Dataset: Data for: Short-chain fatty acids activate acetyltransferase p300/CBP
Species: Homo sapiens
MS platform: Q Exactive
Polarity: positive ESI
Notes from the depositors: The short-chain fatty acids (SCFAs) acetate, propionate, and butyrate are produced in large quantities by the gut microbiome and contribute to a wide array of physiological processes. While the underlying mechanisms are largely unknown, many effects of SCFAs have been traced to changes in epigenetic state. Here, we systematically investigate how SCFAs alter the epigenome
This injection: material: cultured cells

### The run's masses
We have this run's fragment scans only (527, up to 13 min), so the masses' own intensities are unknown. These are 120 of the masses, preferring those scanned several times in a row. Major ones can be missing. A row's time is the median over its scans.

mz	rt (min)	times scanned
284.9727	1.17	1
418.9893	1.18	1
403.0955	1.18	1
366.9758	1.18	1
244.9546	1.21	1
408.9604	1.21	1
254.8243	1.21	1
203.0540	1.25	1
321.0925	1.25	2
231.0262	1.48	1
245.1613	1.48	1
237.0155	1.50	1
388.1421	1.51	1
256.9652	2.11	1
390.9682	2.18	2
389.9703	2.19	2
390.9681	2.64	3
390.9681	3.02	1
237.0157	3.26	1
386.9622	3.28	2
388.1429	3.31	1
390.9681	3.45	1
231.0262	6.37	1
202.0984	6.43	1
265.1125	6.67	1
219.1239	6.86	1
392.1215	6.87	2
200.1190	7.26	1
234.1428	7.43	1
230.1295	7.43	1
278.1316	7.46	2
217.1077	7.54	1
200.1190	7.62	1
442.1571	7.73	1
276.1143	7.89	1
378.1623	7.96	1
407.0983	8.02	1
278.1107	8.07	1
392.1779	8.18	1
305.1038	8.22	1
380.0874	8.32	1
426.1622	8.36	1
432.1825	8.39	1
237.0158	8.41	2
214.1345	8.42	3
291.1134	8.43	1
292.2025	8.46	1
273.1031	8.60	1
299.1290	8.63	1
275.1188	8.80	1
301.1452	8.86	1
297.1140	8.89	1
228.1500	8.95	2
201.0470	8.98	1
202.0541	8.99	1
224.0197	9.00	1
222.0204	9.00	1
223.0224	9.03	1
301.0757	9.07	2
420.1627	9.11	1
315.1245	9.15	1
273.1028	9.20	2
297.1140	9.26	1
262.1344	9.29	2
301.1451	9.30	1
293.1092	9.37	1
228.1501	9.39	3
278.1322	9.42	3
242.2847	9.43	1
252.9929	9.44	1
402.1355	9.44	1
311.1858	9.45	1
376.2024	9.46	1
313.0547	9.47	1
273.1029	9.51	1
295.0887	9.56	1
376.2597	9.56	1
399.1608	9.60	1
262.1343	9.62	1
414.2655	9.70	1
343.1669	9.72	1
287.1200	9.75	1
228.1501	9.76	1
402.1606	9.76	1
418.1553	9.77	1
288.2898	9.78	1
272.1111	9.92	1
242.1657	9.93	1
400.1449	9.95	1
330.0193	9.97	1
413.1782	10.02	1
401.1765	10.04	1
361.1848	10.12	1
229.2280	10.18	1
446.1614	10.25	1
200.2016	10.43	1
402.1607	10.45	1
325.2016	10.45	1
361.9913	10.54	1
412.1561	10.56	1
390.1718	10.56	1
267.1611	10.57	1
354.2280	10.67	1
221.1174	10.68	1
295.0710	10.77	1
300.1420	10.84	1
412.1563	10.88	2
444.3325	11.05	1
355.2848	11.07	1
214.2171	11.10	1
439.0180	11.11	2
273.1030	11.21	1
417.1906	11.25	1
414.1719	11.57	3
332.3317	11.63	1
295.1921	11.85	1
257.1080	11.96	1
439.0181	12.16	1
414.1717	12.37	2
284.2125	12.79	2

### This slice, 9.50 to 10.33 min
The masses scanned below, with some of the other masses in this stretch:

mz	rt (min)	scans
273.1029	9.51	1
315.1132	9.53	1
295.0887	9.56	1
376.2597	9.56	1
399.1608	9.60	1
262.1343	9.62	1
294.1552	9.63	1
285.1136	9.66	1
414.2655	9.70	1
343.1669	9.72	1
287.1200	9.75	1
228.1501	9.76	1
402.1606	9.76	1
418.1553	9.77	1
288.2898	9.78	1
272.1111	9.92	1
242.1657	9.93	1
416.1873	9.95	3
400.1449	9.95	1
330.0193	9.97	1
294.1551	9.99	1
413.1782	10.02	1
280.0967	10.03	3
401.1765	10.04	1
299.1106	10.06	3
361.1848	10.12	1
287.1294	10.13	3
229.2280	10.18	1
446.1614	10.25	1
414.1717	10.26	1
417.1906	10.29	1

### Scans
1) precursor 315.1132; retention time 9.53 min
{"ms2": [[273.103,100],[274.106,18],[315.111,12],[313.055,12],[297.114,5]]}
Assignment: Formula candidates: C20H15N2O2+, score 0.26. Precursor loses C2H2O to 273.103.

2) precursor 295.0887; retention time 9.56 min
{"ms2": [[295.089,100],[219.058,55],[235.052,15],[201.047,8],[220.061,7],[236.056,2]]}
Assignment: [M+H]+ of C18H15O2P, probably O=P(Oc1ccccc1)(c1ccccc1)c1ccccc1. (p = 0.74). Class: Benzene and substituted derivatives.
Annotated peaks: m/z 219.058 C12H12O2P+; m/z 295.089 C18H16O2P+ precursor
Structure candidates for C18H15O2P [M+H]+, most likely first: O=P(Oc1ccccc1)(c1ccccc1)c1ccccc1 (74%); something else (26%)

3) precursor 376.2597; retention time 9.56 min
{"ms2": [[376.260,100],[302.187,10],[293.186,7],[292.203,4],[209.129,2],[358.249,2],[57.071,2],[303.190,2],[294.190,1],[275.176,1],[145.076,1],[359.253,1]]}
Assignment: [M+H]+ of C21H33N3O3, probably CC(C)(C)C(=O)Nc1cc(NC(=O)C(C)(C)C)cc(NC(=O)C(C)(C)C)c1. (p = 0.76).
Annotated peaks: m/z 57.071 C4H9+ (*C(C)(C)C); m/z 145.076 C9H9N2+; m/z 209.129 C11H17N2O2+; m/z 275.176 C16H23N2O2+ (*c1cc(NC(=O)C(C)(C)C)cc(NC(=O)C(C)(C)C)c1); m/z 292.203 C16H26N3O2+ (*Nc1cc(NC(=O)C(C)(C)C)cc(NC(=O)C(C)(C)C)c1); m/z 293.186 C16H25N2O3+; m/z 302.187 C17H24N3O2+; m/z 358.249 C21H32N3O2+; m/z 376.260 C21H34N3O3+ precursor
Structure candidates for C21H33N3O3 [M+H]+, most likely first: CC(C)(C)C(=O)Nc1cc(NC(=O)C(C)(C)C)cc(NC(=O)C(C)(C)C)c1 (76%); something else (24%)

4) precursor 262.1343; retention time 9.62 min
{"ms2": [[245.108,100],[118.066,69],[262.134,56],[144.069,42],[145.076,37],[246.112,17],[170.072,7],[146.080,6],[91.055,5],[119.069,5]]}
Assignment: Likely formula C17H15N3 ([M+H]+, ion C17H16N3+). (p = 0.98).
Annotated peaks: m/z 91.055 C7H7+; m/z 118.066 C8H8N+; m/z 144.069 C9H8N2+•; m/z 145.076 C9H9N2+; m/z 170.072 C10H8N3+; m/z 245.108 C17H13N2+; m/z 262.134 C17H16N3+ precursor
Structure candidates for C17H15N3 [M+H]+, most likely first: N-[(E)-(2-methylphenyl)methylideneamino]quinolin-2-amine, Cc1ccccc1C=NNc1ccc2ccccc2n1 (47%); N-[(E)-(4-methylphenyl)methylideneamino]quinolin-2-amine, Cc1ccc(C=NNc2ccc3ccccc3n2)cc1 (19%); something else (34%)

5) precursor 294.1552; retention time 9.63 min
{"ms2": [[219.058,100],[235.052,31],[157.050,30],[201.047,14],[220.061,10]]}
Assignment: Ion formula C12H24NO7+; adduct and structure open. Much of the strong signal is not assigned to this ion.

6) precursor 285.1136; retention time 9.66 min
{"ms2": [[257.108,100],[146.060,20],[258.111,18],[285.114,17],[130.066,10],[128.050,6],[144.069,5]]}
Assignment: Best ion formula, uncertain: C18H13N4+.

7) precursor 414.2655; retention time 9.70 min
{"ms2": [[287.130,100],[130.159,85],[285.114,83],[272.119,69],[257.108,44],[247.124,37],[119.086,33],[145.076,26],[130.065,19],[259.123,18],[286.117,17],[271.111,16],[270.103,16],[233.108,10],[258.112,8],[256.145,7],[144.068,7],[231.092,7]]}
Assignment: By mass alone: 145.076 C9H9N2+, 130.159 C8H20N+, 130.065 C9H8N+, 119.086 C9H11+.

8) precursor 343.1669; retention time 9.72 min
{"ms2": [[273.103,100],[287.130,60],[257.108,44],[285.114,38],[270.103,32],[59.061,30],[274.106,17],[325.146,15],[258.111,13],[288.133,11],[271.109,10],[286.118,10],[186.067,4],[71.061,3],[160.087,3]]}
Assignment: Formula candidates: C19H23N2O4+, score 0.12.

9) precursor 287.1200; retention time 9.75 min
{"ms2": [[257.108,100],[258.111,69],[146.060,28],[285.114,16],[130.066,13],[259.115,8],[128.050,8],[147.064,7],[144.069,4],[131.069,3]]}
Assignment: By mass alone: 130.066 C9H8N+, 128.050 C9H6N+.

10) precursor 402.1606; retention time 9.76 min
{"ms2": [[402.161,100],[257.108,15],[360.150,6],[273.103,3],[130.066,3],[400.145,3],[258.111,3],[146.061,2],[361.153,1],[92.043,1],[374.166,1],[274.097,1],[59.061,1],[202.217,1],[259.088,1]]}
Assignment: Precursor loses C2H2O to 360.150. By mass alone: 130.066 C9H8N+.

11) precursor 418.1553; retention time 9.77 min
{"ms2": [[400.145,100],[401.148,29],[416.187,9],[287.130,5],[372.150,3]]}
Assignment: Best formula C17H17F2N9O2 as [M+H]+; not identified further.
Annotated peaks: m/z 400.145 C17H16F2N9O+

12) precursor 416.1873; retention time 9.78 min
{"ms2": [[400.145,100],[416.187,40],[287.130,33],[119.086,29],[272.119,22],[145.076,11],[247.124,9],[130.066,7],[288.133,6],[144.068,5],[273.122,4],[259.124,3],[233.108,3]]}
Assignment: By mass alone: 145.076 C9H9N2+, 130.066 C9H8N+, 119.086 C9H11+.

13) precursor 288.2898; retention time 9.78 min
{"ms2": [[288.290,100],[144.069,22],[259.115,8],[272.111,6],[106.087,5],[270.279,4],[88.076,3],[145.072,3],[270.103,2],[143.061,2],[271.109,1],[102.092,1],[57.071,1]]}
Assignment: Precursor loses H2O to 270.279. By mass alone: 106.087 C4H12NO2+, 88.076 C4H10NO+.

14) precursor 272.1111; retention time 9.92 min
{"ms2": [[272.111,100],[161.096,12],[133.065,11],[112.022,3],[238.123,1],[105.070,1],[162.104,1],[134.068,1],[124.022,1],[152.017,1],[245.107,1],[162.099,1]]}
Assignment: Likely formula C16H17NOS ([M+H]+, ion C16H18NOS+). (p = 0.73).
Annotated peaks: m/z 105.070 C8H9+; m/z 112.022 C5H6NS+; m/z 124.022 C6H6NS+; m/z 133.065 C9H9O+; m/z 152.017 C7H6NOS+; m/z 161.096 C11H13O+; m/z 162.104 C11H14O+•; m/z 238.123 C16H16NO+; m/z 272.111 C16H18NOS+ precursor
Structure candidates for C16H17NOS [M+H]+, most likely first: 1-(4-ethylphenyl)-2-pyridin-2-ylsulfanylpropan-1-one, CCc1ccc(C(=O)C(C)Sc2ccccn2)cc1 (23%); something else (77%)

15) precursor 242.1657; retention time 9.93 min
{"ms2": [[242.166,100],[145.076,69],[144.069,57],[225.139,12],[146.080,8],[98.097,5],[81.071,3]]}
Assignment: Likely formula C15H19N3 ([M+H]+, ion C15H20N3+). (p = 0.99).
Annotated peaks: m/z 98.097 C6H12N+; m/z 144.069 C9H8N2+•; m/z 145.076 C9H9N2+; m/z 225.139 C15H17N2+; m/z 242.166 C15H20N3+ precursor

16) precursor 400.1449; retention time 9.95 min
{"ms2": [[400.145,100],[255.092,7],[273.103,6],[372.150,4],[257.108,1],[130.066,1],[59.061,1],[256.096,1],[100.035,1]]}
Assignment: Formula candidates: C27H18N3O+, score 0.29. Precursor loses CO to 372.150. By mass alone: 130.066 C9H8N+.

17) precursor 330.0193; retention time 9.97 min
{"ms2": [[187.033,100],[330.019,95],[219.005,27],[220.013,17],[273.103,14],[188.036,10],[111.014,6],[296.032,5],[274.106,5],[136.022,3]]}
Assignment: Best ion formula, uncertain: C15H12N3S3+. (p = 0.66).
Annotated peaks: m/z 187.033 C10H7N2S+; m/z 219.005 C10H7N2S2+; m/z 220.013 C10H8N2S2+•; m/z 296.032 C15H10N3S2+; m/z 330.019 C15H12N3S3+ precursor

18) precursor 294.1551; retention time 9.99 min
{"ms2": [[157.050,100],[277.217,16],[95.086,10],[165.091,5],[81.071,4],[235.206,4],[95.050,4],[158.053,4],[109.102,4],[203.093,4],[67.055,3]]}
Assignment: [M+NH4]+ of C12H20O7, probably Triethyl citrate, CCOC(=O)CC(O)(CC(=O)OCC)C(=O)OCC. (p = 0.90).
Annotated peaks: m/z 81.071 C6H9+; m/z 95.050 C6H7O+; m/z 95.086 C7H11+; m/z 157.050 C7H9O4+; m/z 165.091 C10H13O2+
Structure candidates for C12H20O7 [M+NH4]+, most likely first: Triethyl citrate, CCOC(=O)CC(O)(CC(=O)OCC)C(=O)OCC (90%); something else (10%)

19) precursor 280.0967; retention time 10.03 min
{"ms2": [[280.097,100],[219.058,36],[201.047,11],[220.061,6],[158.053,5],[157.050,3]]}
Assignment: Best ion formula, uncertain: C18H16OP+. What was isolated is the M+1 isotope of that ion.

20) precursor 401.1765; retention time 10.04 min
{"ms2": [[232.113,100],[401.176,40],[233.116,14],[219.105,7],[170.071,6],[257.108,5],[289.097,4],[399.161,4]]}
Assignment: Unassigned.

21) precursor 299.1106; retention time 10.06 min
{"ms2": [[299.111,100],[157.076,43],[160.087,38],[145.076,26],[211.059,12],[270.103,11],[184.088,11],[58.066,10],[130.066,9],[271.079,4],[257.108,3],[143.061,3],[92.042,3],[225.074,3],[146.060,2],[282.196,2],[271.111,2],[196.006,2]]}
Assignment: Ion formula C12H20NaO7+; adduct and structure open. This scan alone may not settle the call.

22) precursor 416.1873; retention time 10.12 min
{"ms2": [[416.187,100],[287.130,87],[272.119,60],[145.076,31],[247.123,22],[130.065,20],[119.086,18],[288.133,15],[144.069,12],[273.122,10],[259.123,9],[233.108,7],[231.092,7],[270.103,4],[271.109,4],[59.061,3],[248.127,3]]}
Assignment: By mass alone: 145.076 C9H9N2+, 130.065 C9H8N+, 119.086 C9H11+.

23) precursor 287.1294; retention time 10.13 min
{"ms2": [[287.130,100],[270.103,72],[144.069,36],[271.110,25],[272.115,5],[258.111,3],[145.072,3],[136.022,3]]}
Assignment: Best ion formula, uncertain: C18H15N4+. (p = 0.67).
Annotated peaks: m/z 144.069 C9H8N2+•; m/z 270.103 C18H12N3+; m/z 287.130 C18H15N4+ precursor
Structure candidates for C18H14N4 [M+H]+, most likely first: Nc1ccc(-c2ccc(N)c3cccnc23)c2ncccc12 (in silico) (11%); something else (89%)

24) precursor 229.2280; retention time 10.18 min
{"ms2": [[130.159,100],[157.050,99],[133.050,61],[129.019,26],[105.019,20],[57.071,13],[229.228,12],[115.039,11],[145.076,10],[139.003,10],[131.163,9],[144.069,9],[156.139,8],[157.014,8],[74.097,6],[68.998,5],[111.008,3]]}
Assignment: Likely formula C13H28N2O ([M+H]+, ion C13H29N2O+). Much of the strong signal is not assigned to this ion.

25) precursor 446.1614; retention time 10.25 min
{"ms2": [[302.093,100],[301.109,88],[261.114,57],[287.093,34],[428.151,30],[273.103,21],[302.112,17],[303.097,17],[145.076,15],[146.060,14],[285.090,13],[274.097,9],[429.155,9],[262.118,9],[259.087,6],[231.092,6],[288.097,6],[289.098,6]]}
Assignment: Formula candidates: C19H24N7O4S+, score 0.24. Precursor loses H2O to 428.151. By mass alone: 145.076 C9H9N2+.

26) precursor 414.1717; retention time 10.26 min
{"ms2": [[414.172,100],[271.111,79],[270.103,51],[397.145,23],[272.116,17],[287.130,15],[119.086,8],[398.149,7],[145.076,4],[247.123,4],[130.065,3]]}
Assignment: Formula candidates: C24H26ClN3Na+, score 0.69. Top candidate: [M+Na]+ of C24H26ClN3. Assuming C24H26ClN3Na+: assigned product ions: 397.145 C24H23ClN2Na+, 287.130 C15H21ClN2Na+, 145.076 C9H9N2+, 119.086 C9H11+. Precursor loses NH3 to 397.145.

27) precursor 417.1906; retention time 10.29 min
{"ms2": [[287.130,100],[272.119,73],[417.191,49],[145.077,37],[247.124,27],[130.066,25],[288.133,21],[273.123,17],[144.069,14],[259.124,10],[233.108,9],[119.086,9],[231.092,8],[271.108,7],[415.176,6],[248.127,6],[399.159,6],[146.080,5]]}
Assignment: By mass alone: 145.077 C9H9N2+, 130.066 C9H8N+, 119.086 C9H11+.

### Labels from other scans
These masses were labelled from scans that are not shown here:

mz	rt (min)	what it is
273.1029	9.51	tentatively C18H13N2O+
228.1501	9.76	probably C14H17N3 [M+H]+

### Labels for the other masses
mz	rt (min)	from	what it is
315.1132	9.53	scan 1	unknown
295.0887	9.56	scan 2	likely O=P(Oc1ccccc1)(c1ccccc1)c1ccccc1, C18H15O2P [M+H]+, usually a lab contaminant
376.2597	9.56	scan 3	likely CC(C)(C)C(=O)Nc1cc(NC(=O)C(C)(C)C)cc(NC(=O)C(C)(C)C)c1, C21H33N3O3 [M+H]+, usually a lab contaminant
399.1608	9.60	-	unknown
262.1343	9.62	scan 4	probably C17H15N3 [M+H]+
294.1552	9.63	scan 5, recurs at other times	probably C12H24NO7+ (the spectrum may be mixed) (perhaps background, or a peak's tail)
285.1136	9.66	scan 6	tentatively C18H13N4+
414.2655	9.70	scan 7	unknown
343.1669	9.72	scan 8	unknown
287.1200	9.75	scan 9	unknown
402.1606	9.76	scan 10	unknown
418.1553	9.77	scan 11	probably C17H17F2N9O2 [M+H]+
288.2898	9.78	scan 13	unknown
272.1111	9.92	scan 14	probably C16H17NOS [M+H]+
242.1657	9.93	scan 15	probably C15H19N3 [M+H]+
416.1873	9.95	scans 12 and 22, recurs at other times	unknown (perhaps background, or a peak's tail)
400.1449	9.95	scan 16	unknown
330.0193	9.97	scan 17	tentatively C15H12N3S3+
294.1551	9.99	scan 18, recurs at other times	likely Triethyl citrate, C12H20O7 [M+NH4]+, usually a lab contaminant (perhaps background, or a peak's tail)
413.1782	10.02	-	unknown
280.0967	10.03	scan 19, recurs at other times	perhaps an isotope peak of C18H16OP+ (perhaps background, or a peak's tail)
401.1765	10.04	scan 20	unknown
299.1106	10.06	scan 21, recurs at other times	probably C12H20NaO7+ (perhaps background, or a peak's tail)
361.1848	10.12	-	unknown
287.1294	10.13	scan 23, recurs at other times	tentatively C18H15N4+ (perhaps background, or a peak's tail)
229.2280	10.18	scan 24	probably C13H28N2O [M+H]+ (the spectrum may be mixed)
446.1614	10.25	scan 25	unknown
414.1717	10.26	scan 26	unknown
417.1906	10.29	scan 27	unknown